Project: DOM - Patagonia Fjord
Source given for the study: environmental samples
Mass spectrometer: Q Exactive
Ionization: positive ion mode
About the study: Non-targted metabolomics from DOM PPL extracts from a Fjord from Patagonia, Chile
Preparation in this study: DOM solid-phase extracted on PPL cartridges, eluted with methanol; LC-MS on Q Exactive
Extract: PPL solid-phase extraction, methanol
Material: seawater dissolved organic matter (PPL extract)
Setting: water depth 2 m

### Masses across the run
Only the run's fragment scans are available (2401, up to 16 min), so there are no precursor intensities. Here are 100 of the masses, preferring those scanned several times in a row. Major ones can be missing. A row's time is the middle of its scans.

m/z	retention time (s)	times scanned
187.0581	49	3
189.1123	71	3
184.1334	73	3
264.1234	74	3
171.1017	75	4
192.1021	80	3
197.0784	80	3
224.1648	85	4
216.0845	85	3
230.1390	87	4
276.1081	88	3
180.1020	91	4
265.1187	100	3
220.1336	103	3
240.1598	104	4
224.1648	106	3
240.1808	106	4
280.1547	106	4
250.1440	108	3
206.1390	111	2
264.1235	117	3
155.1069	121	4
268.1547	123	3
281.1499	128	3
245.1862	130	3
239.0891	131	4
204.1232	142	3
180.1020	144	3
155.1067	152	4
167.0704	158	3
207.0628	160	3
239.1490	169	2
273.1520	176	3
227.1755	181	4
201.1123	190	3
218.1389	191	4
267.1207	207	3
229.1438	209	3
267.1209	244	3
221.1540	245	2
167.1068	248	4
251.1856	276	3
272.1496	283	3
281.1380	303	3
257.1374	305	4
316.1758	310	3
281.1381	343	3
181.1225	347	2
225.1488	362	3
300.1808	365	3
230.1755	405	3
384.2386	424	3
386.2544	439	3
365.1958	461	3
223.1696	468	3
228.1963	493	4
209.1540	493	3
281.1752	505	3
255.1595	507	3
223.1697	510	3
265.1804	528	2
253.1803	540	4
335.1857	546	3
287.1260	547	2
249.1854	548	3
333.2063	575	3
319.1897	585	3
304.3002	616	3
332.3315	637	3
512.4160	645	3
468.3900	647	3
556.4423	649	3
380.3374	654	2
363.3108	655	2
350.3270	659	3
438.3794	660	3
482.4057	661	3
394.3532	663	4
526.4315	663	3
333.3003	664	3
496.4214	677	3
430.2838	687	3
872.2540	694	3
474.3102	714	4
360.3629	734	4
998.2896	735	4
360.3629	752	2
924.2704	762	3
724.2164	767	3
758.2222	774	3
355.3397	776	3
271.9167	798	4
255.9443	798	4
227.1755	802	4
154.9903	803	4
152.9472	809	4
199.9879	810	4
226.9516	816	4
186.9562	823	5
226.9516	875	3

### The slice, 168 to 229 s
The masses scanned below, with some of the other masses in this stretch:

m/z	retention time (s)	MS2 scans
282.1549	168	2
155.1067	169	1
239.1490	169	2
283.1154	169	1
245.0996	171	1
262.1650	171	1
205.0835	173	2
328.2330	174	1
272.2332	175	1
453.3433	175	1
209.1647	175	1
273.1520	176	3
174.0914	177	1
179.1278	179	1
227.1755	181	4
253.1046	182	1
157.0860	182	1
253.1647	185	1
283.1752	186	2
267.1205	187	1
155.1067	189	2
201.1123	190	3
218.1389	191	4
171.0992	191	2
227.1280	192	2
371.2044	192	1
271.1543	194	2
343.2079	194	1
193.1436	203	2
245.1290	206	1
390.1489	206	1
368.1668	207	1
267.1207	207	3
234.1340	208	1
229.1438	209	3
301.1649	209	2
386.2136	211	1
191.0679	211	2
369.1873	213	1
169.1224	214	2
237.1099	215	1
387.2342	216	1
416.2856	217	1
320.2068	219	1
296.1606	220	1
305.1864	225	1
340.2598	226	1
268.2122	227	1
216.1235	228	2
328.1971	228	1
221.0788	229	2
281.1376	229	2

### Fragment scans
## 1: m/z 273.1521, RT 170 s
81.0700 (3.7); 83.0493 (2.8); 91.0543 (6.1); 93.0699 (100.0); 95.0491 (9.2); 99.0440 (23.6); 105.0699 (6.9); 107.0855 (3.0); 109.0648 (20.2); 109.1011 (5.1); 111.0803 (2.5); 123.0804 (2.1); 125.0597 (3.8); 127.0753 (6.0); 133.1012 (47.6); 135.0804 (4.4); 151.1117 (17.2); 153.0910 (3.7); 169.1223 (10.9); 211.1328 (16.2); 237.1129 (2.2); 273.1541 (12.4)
Ion formula probably C14H25O3S+. Confidence 0.76.
Assigned peaks:
91.0543: C7H7+
93.0699: C7H9+ loss of C7H16O3S
95.0491: C6H7O+ loss of C8H18O2S
99.0440: C5H7O2+ loss of C9H18OS
105.0699: C8H9+
109.0648: C7H9O+ loss of C7H16O2S
109.1011: C8H13+ loss of C6H12O3S
127.0753: C7H11O2+ loss of C7H14OS
151.1117: C10H15O+ loss of C4H10O2S
169.1223: C10H17O2+ loss of C4H8OS
211.1328: C12H19O3+ loss of C2H6S
273.1541: C14H25O3S+ precursor

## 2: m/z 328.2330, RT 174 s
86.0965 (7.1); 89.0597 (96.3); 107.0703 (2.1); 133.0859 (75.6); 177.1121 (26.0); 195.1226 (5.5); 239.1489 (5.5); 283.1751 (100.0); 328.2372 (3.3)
[M+NH4]+ of C14H30O7; best candidate, uncertain: CCOCCOCCOCCOCCOCCOCCO. Confidence 0.63. Class: Organooxygen compounds.
Possible structures for C14H30O7 [M+NH4]+ (probability):
CCOCCOCCOCCOCCOCCOCCO, p=0.63
not listed, p=0.37
Assigned peaks:
89.0597: C4H9O2+
177.1121: C8H17O4+
195.1226: C8H19O5+ loss of C6H15NO2
239.1489: C10H23O6+ loss of C4H11NO
283.1751: C12H27O7+ loss of C2H7N

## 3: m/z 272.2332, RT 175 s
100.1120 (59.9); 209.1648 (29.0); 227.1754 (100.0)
Precursor loses C2H7N to 227.1754. Low-mass fragments fit 100.1120 C6H14N+. Ranked ion formulas (unconfirmed): C14H30N3O2+ 0.39. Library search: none.

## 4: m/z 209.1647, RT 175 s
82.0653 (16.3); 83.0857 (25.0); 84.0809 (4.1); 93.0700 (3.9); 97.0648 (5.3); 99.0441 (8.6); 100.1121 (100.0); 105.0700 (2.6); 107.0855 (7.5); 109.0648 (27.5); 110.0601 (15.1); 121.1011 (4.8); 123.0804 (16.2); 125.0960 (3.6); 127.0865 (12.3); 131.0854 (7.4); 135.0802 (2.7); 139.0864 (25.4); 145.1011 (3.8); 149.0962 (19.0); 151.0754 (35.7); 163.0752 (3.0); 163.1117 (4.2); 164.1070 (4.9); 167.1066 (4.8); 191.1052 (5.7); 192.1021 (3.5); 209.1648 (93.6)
Likely formula C12H20N2O ([M+H]+, ion C12H21N2O+). Confidence 0.83.
Assigned peaks:
82.0653: C5H8N+ loss of C7H13NO
83.0857: C6H11+ loss of C6H10N2O
84.0809: C5H10N+ loss of C7H11NO
97.0648: C6H9O+ loss of C6H12N2
100.1121: C6H14N+ loss of C6H7NO
107.0855: C8H11+ loss of C4H10N2O
109.0648: C7H9O+ loss of C5H12N2
110.0601: C6H8NO+ loss of C6H13N
127.0865: C6H11N2O+ loss of C6H10
131.0854: C10H11+
139.0864: C7H11N2O+ loss of C5H10
163.1117: C11H15O+ loss of CH6N2
164.1070: C10H14NO+ loss of C2H7N
209.1648: C12H21N2O+ precursor

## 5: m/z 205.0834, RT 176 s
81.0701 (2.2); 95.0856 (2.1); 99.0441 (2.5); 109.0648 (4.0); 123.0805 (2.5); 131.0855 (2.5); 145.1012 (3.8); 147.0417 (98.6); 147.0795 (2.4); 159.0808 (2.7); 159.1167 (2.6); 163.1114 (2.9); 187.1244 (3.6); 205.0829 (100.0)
Ion formula probably C10H14NaO3+. Confidence 0.73.
Assigned peaks:
109.0648: C7H9O+ loss of C3H5NaO2
147.0417: C7H8NaO2+ loss of C3H6O
205.0829: C10H14NaO3+ precursor

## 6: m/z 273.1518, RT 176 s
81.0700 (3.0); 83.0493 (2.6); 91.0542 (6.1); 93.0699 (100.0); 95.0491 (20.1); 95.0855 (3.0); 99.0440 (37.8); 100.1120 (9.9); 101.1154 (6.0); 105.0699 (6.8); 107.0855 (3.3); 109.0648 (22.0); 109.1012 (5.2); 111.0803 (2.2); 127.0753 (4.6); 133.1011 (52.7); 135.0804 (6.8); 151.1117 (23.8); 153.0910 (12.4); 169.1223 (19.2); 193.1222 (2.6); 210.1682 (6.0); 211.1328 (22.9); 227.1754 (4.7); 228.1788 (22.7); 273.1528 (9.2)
Ion formula probably C14H25O3S+. Confidence 0.76.
Assigned peaks:
91.0542: C7H7+
93.0699: C7H9+ loss of C7H16O3S
95.0491: C6H7O+ loss of C8H18O2S
99.0440: C5H7O2+ loss of C9H18OS
105.0699: C8H9+
109.0648: C7H9O+ loss of C7H16O2S
109.1012: C8H13+ loss of C6H12O3S
127.0753: C7H11O2+ loss of C7H14OS
151.1117: C10H15O+ loss of C4H10O2S
153.0910: C9H13O2+ loss of C5H12OS
169.1223: C10H17O2+ loss of C4H8OS
211.1328: C12H19O3+ loss of C2H6S
273.1528: C14H25O3S+ precursor

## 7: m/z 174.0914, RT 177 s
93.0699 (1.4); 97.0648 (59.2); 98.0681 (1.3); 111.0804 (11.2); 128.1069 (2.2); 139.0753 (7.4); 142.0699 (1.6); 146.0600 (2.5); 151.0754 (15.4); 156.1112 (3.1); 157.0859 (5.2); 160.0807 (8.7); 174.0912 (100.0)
Ion formula probably C11H12NO+. Confidence 0.79.
Assigned peaks:
97.0648: C6H9O+ loss of C5H3N
146.0600: C9H8NO+ loss of C2H4
174.0912: C11H12NO+ precursor

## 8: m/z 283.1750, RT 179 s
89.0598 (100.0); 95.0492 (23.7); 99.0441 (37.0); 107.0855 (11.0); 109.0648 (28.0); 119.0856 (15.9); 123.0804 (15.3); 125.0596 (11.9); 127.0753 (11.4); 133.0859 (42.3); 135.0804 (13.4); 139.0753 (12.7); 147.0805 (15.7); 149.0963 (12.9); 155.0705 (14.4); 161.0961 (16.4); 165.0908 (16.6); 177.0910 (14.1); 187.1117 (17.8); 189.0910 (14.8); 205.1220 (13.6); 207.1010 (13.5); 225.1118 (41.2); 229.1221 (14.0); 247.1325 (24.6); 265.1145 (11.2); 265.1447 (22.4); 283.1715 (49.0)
Tentatively Hexaethylene glycol, OCCOCCOCCOCCOCCOCCO or a related isomer (C12H26O7, [M+H]+). Confidence 0.55.
Possible structures for C12H26O7 [M+H]+ (probability):
Hexaethylene glycol, OCCOCCOCCOCCOCCOCCO, p=0.17
not listed, p=0.83
Assigned peaks:
89.0598: C4H9O2+ loss of C8H18O5
95.0492: C6H7O+
99.0441: C5H7O2+
107.0855: C8H11+
109.0648: C7H9O+
119.0856: C9H11+
125.0596: C7H9O2+
127.0753: C7H11O2+
139.0753: C8H11O2+
147.0805: C10H11O+
155.0705: C8H11O3+
165.0908: C10H13O2+

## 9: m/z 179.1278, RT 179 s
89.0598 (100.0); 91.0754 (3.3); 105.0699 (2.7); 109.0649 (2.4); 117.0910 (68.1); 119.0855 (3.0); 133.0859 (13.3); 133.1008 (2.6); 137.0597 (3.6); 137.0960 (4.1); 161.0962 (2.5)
Tentatively 2-[2-(2-Ethoxyethoxy)ethoxy]ethanol, CCOCCOCCOCCO or a related isomer (C8H18O4, [M+H]+). Confidence 0.56. Class: Organooxygen compounds.
Possible structures for C8H18O4 [M+H]+ (probability):
2-[2-(2-Ethoxyethoxy)ethoxy]ethanol, CCOCCOCCOCCO, p=0.28
not listed, p=0.72
Assigned peaks:
89.0598: C4H9O2+ loss of C4H10O2
117.0910: C6H13O2+ loss of C2H6O2

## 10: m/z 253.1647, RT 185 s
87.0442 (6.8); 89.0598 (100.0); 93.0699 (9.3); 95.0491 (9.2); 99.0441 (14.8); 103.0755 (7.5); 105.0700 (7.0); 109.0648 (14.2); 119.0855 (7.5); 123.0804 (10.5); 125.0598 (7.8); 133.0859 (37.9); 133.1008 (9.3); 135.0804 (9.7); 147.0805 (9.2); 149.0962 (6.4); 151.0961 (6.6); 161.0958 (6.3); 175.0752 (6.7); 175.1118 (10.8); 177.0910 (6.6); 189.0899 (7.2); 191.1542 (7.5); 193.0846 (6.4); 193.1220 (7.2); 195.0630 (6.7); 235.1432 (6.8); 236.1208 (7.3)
Ion formula probably C11H25O6+. This spectrum alone may not be enough to confirm it. Confidence 0.58.
Assigned peaks:
87.0442: C4H7O2+
89.0598: C4H9O2+ loss of C7H16O4
93.0699: C7H9+
95.0491: C6H7O+
99.0441: C5H7O2+
103.0755: C5H11O2+ loss of C6H14O4
105.0700: C8H9+
109.0648: C7H9O+
119.0855: C9H11+
125.0598: C7H9O2+
151.0961: C6H15O4+ loss of C5H10O2

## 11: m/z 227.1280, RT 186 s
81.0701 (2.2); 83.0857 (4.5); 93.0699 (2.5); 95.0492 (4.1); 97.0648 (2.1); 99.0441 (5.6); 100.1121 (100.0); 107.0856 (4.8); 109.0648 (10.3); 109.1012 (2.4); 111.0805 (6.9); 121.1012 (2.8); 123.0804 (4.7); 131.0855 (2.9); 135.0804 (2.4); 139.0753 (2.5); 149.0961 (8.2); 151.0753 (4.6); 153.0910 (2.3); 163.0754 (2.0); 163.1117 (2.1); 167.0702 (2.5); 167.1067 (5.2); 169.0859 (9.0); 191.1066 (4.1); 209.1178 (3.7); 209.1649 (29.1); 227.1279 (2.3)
Likely formula C12H18O4 ([M+H]+, ion C12H19O4+). Much of the strong signal is not assigned to this ion.

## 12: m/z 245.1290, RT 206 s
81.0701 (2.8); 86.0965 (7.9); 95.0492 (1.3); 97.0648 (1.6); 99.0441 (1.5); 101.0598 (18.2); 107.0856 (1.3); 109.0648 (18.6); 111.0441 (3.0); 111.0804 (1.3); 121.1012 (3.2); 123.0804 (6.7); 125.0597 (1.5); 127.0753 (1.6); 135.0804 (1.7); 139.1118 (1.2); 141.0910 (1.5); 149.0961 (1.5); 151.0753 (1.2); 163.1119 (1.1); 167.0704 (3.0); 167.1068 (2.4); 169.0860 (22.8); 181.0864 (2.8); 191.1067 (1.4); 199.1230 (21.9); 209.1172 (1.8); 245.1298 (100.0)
Ion formula probably C14H17N2O2+. Confidence 0.60.
Assigned peaks:
81.0701: C6H9+ loss of C8H8N2O2
86.0965: C5H12N+ loss of C9H5NO2
95.0492: C6H7O+ loss of C8H10N2O
97.0648: C6H9O+ loss of C8H8N2O
99.0441: C5H7O2+ loss of C9H10N2
101.0598: C5H9O2+ loss of C9H8N2
107.0856: C8H11+ loss of C6H6N2O2
109.0648: C7H9O+ loss of C7H8N2O
111.0441: C6H7O2+ loss of C8H10N2
111.0804: C7H11O+ loss of C7H6N2O
125.0597: C7H9O2+ loss of C7H8N2
127.0753: C7H11O2+ loss of C7H6N2
141.0910: C8H13O2+ loss of C6H4N2
151.0753: C9H11O2+ loss of C5H6N2
163.1119: C11H15O+ loss of C3H2N2O
167.1068: C10H15O2+ loss of C4H2N2
191.1067: C12H15O2+ loss of C2H2N2
199.1230: C13H15N2+ loss of CH2O2
245.1298: C14H17N2O2+ precursor

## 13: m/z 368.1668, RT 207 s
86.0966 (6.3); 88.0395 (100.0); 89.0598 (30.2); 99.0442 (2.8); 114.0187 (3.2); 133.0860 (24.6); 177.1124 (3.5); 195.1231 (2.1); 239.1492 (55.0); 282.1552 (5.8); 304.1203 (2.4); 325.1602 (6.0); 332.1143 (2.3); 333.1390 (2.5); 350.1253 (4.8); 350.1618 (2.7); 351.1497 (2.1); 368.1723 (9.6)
Ranked ion formulas (unconfirmed): C13H26N3O9+ 0.58. Under C13H26N3O9+: assigned ions: 325.1602 C12H25N2O8+, 282.1552 C11H24NO7+, 239.1492 C10H23O6+, 89.0598 C4H9O2+, 88.0395 C3H6NO2+, 86.0966 C5H12N+. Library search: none.

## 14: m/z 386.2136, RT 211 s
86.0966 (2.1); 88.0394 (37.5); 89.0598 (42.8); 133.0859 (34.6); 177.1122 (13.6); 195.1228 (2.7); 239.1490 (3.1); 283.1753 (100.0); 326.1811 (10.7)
Low-mass fragments fit 89.0598 C4H9O2+, 88.0394 C3H6NO2+. Formula: undetermined. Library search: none.

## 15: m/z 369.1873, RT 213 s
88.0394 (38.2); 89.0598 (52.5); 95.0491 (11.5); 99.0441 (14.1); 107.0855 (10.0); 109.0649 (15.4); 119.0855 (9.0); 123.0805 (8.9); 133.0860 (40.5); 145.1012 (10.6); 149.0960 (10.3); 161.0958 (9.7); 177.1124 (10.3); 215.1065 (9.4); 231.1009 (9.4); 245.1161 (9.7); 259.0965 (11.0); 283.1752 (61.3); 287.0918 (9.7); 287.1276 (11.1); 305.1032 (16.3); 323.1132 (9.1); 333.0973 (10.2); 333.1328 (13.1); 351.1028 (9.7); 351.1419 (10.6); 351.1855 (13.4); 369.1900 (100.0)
Low-mass fragments fit 161.0958 C11H13O+, 145.1012 C11H13+, 119.0855 C9H11+, 109.0649 C7H9O+, 107.0855 C8H11+, 99.0441 C5H7O2+, 95.0491 C6H7O+, 89.0598 C4H9O2+, 88.0394 C3H6NO2+. Ranked ion formulas (unconfirmed): C14H29N2O9+ 0.27. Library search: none.

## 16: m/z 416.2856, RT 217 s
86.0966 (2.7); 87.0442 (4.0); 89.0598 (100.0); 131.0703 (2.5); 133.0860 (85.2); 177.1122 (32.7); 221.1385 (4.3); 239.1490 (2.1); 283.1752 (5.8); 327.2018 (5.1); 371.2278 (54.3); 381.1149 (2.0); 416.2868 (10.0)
Likely formula C18H38O9 ([M+NH4]+, ion C18H42NO9+). Confidence 0.84.
Possible structures for C18H38O9 [M+NH4]+ (probability):
3,6,9,12,15,18,21,24-octaoxahexacosan-1-ol, CCOCCOCCOCCOCCOCCOCCOCCOCCO, p=0.41
not listed, p=0.59
Assigned peaks:
89.0598: C4H9O2+
177.1122: C8H17O4+
221.1385: C10H21O5+
283.1752: C12H27O7+ loss of C6H15NO2
327.2018: C14H31O8+ loss of C4H11NO
371.2278: C16H35O9+ loss of C2H7N
416.2868: C18H42NO9+ precursor

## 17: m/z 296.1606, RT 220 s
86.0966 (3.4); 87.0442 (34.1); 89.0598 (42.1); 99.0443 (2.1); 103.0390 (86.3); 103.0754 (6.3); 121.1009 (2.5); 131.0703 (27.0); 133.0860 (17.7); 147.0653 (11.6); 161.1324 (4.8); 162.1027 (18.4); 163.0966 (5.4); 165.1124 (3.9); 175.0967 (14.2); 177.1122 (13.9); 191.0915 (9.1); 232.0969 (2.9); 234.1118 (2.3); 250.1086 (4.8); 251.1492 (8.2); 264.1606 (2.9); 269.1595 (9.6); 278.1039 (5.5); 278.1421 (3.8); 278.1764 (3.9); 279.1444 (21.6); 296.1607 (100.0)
Low-mass fragments fit 163.0966 C7H15O4+, 162.1027 C9H12N3+, 161.1324 C12H17+, 147.0653 C6H11O4+, 131.0703 C6H11O3+, 103.0754 C5H11O2+, 103.0390 C4H7O3+, 89.0598 C4H9O2+, 87.0442 C4H7O2+. Ranked ion formulas (unconfirmed): C14H22N3O4+ 0.45. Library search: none.

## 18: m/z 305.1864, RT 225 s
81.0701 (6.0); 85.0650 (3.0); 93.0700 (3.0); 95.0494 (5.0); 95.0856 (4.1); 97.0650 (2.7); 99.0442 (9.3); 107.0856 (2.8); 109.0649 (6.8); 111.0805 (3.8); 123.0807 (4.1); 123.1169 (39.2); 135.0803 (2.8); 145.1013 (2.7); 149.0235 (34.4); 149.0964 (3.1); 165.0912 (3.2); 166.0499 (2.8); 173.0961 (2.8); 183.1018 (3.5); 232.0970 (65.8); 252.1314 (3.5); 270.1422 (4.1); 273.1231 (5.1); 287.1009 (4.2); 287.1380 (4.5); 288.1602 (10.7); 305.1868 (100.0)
[M+H]+ of C17H24N2O3; best candidate, uncertain: CC1(C)CC(NC(=O)c2ccc3c(c2)OCO3)CC(C)(C)N1. Confidence 0.63.
Possible structures for C17H24N2O3 [M+H]+ (probability):
CC1(C)CC(NC(=O)c2ccc3c(c2)OCO3)CC(C)(C)N1, p=0.63
CC1(C)CC(NC(=O)c2ccccc2C(=O)O)CC(C)(C)N1, p=0.05
not listed, p=0.32
Assigned peaks:
81.0701: C6H9+
85.0650: C5H9O+
93.0700: C7H9+
95.0494: C6H7O+
95.0856: C7H11+
97.0650: C6H9O+
99.0442: C5H7O2+
107.0856: C8H11+ loss of C9H14N2O3
109.0649: C7H9O+ loss of C10H16N2O2
111.0805: C7H11O+ loss of C10H14N2O2
123.1169: C9H15+ loss of C8H10N2O3
145.1013: C11H13+ loss of C6H12N2O3
149.0235: C8H5O3+ loss of C9H20N2
165.0912: C10H13O2+ loss of C7H12N2O
166.0499: C8H8NO3+ loss of C9H17N
173.0961: C12H13O+ loss of C5H12N2O2
183.1018: C10H15O3+ loss of C7H10N2
232.0970: C13H14NO3+ loss of C4H11N
288.1602: C17H22NO3+ loss of NH3
305.1868: C17H25N2O3+ precursor

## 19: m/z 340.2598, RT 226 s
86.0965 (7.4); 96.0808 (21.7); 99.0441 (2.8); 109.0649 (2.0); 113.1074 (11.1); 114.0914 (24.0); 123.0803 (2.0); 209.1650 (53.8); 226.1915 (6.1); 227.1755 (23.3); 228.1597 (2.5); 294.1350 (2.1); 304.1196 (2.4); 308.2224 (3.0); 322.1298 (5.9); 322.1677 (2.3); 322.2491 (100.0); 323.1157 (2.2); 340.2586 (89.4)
[M+H]+ of C18H33N3O3; best candidate, uncertain: O=C1CCCCCNC(=O)CCCCCNC(=O)CCCCCN1. Confidence 0.68.
Possible structures (probability):
O=C1CCCCCNC(=O)CCCCCNC(=O)CCCCCN1 as [M+H]+, p=0.68
6-[6-(6-aminohexanoylamino)hexanoylamino]hexanoic acid, NCCCCCC(=O)NCCCCCC(=O)NCCCCCC(=O)O as [M+H-H2O]+, p=0.03
not listed, p=0.29
Assigned peaks:
86.0965: C5H12N+
96.0808: C6H10N+
113.1074: C6H13N2+
114.0914: C6H12NO+
209.1650: C12H21N2O+ loss of C6H13NO2
226.1915: C12H24N3O+ loss of C6H10O2
227.1755: C12H23N2O2+ loss of C6H11NO
322.2491: C18H32N3O2+ loss of H2O
340.2586: C18H34N3O3+ precursor

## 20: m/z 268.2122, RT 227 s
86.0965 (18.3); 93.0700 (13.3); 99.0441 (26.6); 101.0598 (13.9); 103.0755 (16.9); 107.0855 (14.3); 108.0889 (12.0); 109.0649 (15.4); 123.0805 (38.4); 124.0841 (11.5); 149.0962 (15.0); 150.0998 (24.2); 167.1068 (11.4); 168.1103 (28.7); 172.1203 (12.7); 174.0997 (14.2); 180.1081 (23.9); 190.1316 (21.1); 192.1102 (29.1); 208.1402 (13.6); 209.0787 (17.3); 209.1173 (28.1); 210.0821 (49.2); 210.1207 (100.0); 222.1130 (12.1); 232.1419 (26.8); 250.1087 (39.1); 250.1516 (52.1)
Formula: undetermined. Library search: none.

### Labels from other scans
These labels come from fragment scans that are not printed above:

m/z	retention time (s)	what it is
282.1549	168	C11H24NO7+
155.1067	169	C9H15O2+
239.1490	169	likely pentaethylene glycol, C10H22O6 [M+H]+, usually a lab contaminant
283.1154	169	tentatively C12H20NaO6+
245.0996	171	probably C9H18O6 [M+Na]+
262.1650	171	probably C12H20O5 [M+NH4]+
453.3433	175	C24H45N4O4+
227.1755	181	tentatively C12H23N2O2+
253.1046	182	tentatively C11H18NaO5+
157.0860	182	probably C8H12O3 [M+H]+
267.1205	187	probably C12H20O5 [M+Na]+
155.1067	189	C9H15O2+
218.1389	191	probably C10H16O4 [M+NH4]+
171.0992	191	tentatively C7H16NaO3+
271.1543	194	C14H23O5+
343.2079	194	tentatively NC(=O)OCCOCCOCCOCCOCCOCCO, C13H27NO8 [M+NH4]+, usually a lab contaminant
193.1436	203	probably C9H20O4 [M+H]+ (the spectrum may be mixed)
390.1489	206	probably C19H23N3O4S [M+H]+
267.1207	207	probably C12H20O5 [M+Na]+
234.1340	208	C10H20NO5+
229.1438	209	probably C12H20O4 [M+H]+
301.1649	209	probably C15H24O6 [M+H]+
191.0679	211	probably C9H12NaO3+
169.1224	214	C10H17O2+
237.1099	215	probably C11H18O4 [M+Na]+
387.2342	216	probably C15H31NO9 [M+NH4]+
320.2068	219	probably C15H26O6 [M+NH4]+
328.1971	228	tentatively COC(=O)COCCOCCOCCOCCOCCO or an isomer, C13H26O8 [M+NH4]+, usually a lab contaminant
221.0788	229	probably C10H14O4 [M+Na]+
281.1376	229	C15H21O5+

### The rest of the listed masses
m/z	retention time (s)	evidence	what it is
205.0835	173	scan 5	tentatively C10H14NaO3+
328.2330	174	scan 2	tentatively CCOCCOCCOCCOCCOCCOCCO, C14H30O7 [M+NH4]+, usually a lab contaminant
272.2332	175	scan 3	not assigned
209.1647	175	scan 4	probably C12H20N2O [M+H]+
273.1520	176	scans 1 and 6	tentatively C14H25O3S+
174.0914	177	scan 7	tentatively C11H12NO+
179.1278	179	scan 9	tentatively 2-[2-(2-Ethoxyethoxy)ethoxy]ethanol or an isomer, C8H18O4 [M+H]+, usually a lab contaminant
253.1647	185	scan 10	tentatively C11H25O6+
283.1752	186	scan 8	tentatively Hexaethylene glycol or an isomer, C12H26O7 [M+H]+, usually a lab contaminant
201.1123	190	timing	probably [M+H]+ of the molecule that gives 218.1389 (C10H16O4)
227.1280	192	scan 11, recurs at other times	probably C12H18O4 [M+H]+ (the spectrum may be mixed) (perhaps background, or a peak's tail)
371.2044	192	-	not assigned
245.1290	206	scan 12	tentatively C14H17N2O2+
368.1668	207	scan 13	not assigned
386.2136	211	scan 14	not assigned
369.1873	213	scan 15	not assigned
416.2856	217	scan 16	probably C18H38O9 [M+NH4]+, in a PEG-type series, so probably a contaminant
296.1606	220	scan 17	not assigned
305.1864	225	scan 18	tentatively CC1(C)CC(NC(=O)c2ccc3c(c2)OCO3)CC(C)(C)N1, C17H24N2O3 [M+H]+
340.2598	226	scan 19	tentatively O=C1CCCCCNC(=O)CCCCCNC(=O)CCCCCN1, C18H33N3O3 [M+H]+, usually a lab contaminant
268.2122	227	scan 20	not assigned
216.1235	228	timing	probably [M+NH4]+ of the molecule that gives 221.0788 (C10H14O4)

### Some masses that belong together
- At 191 s, 2 masses probably come from one molecule, C10H16O4: 218.1389 [M+NH4]+ and 201.1123 [M+H]+.
- At 229 s, 2 masses probably come from one molecule, C10H14O4: 221.0788 [M+Na]+ and 216.1235 [M+NH4]+.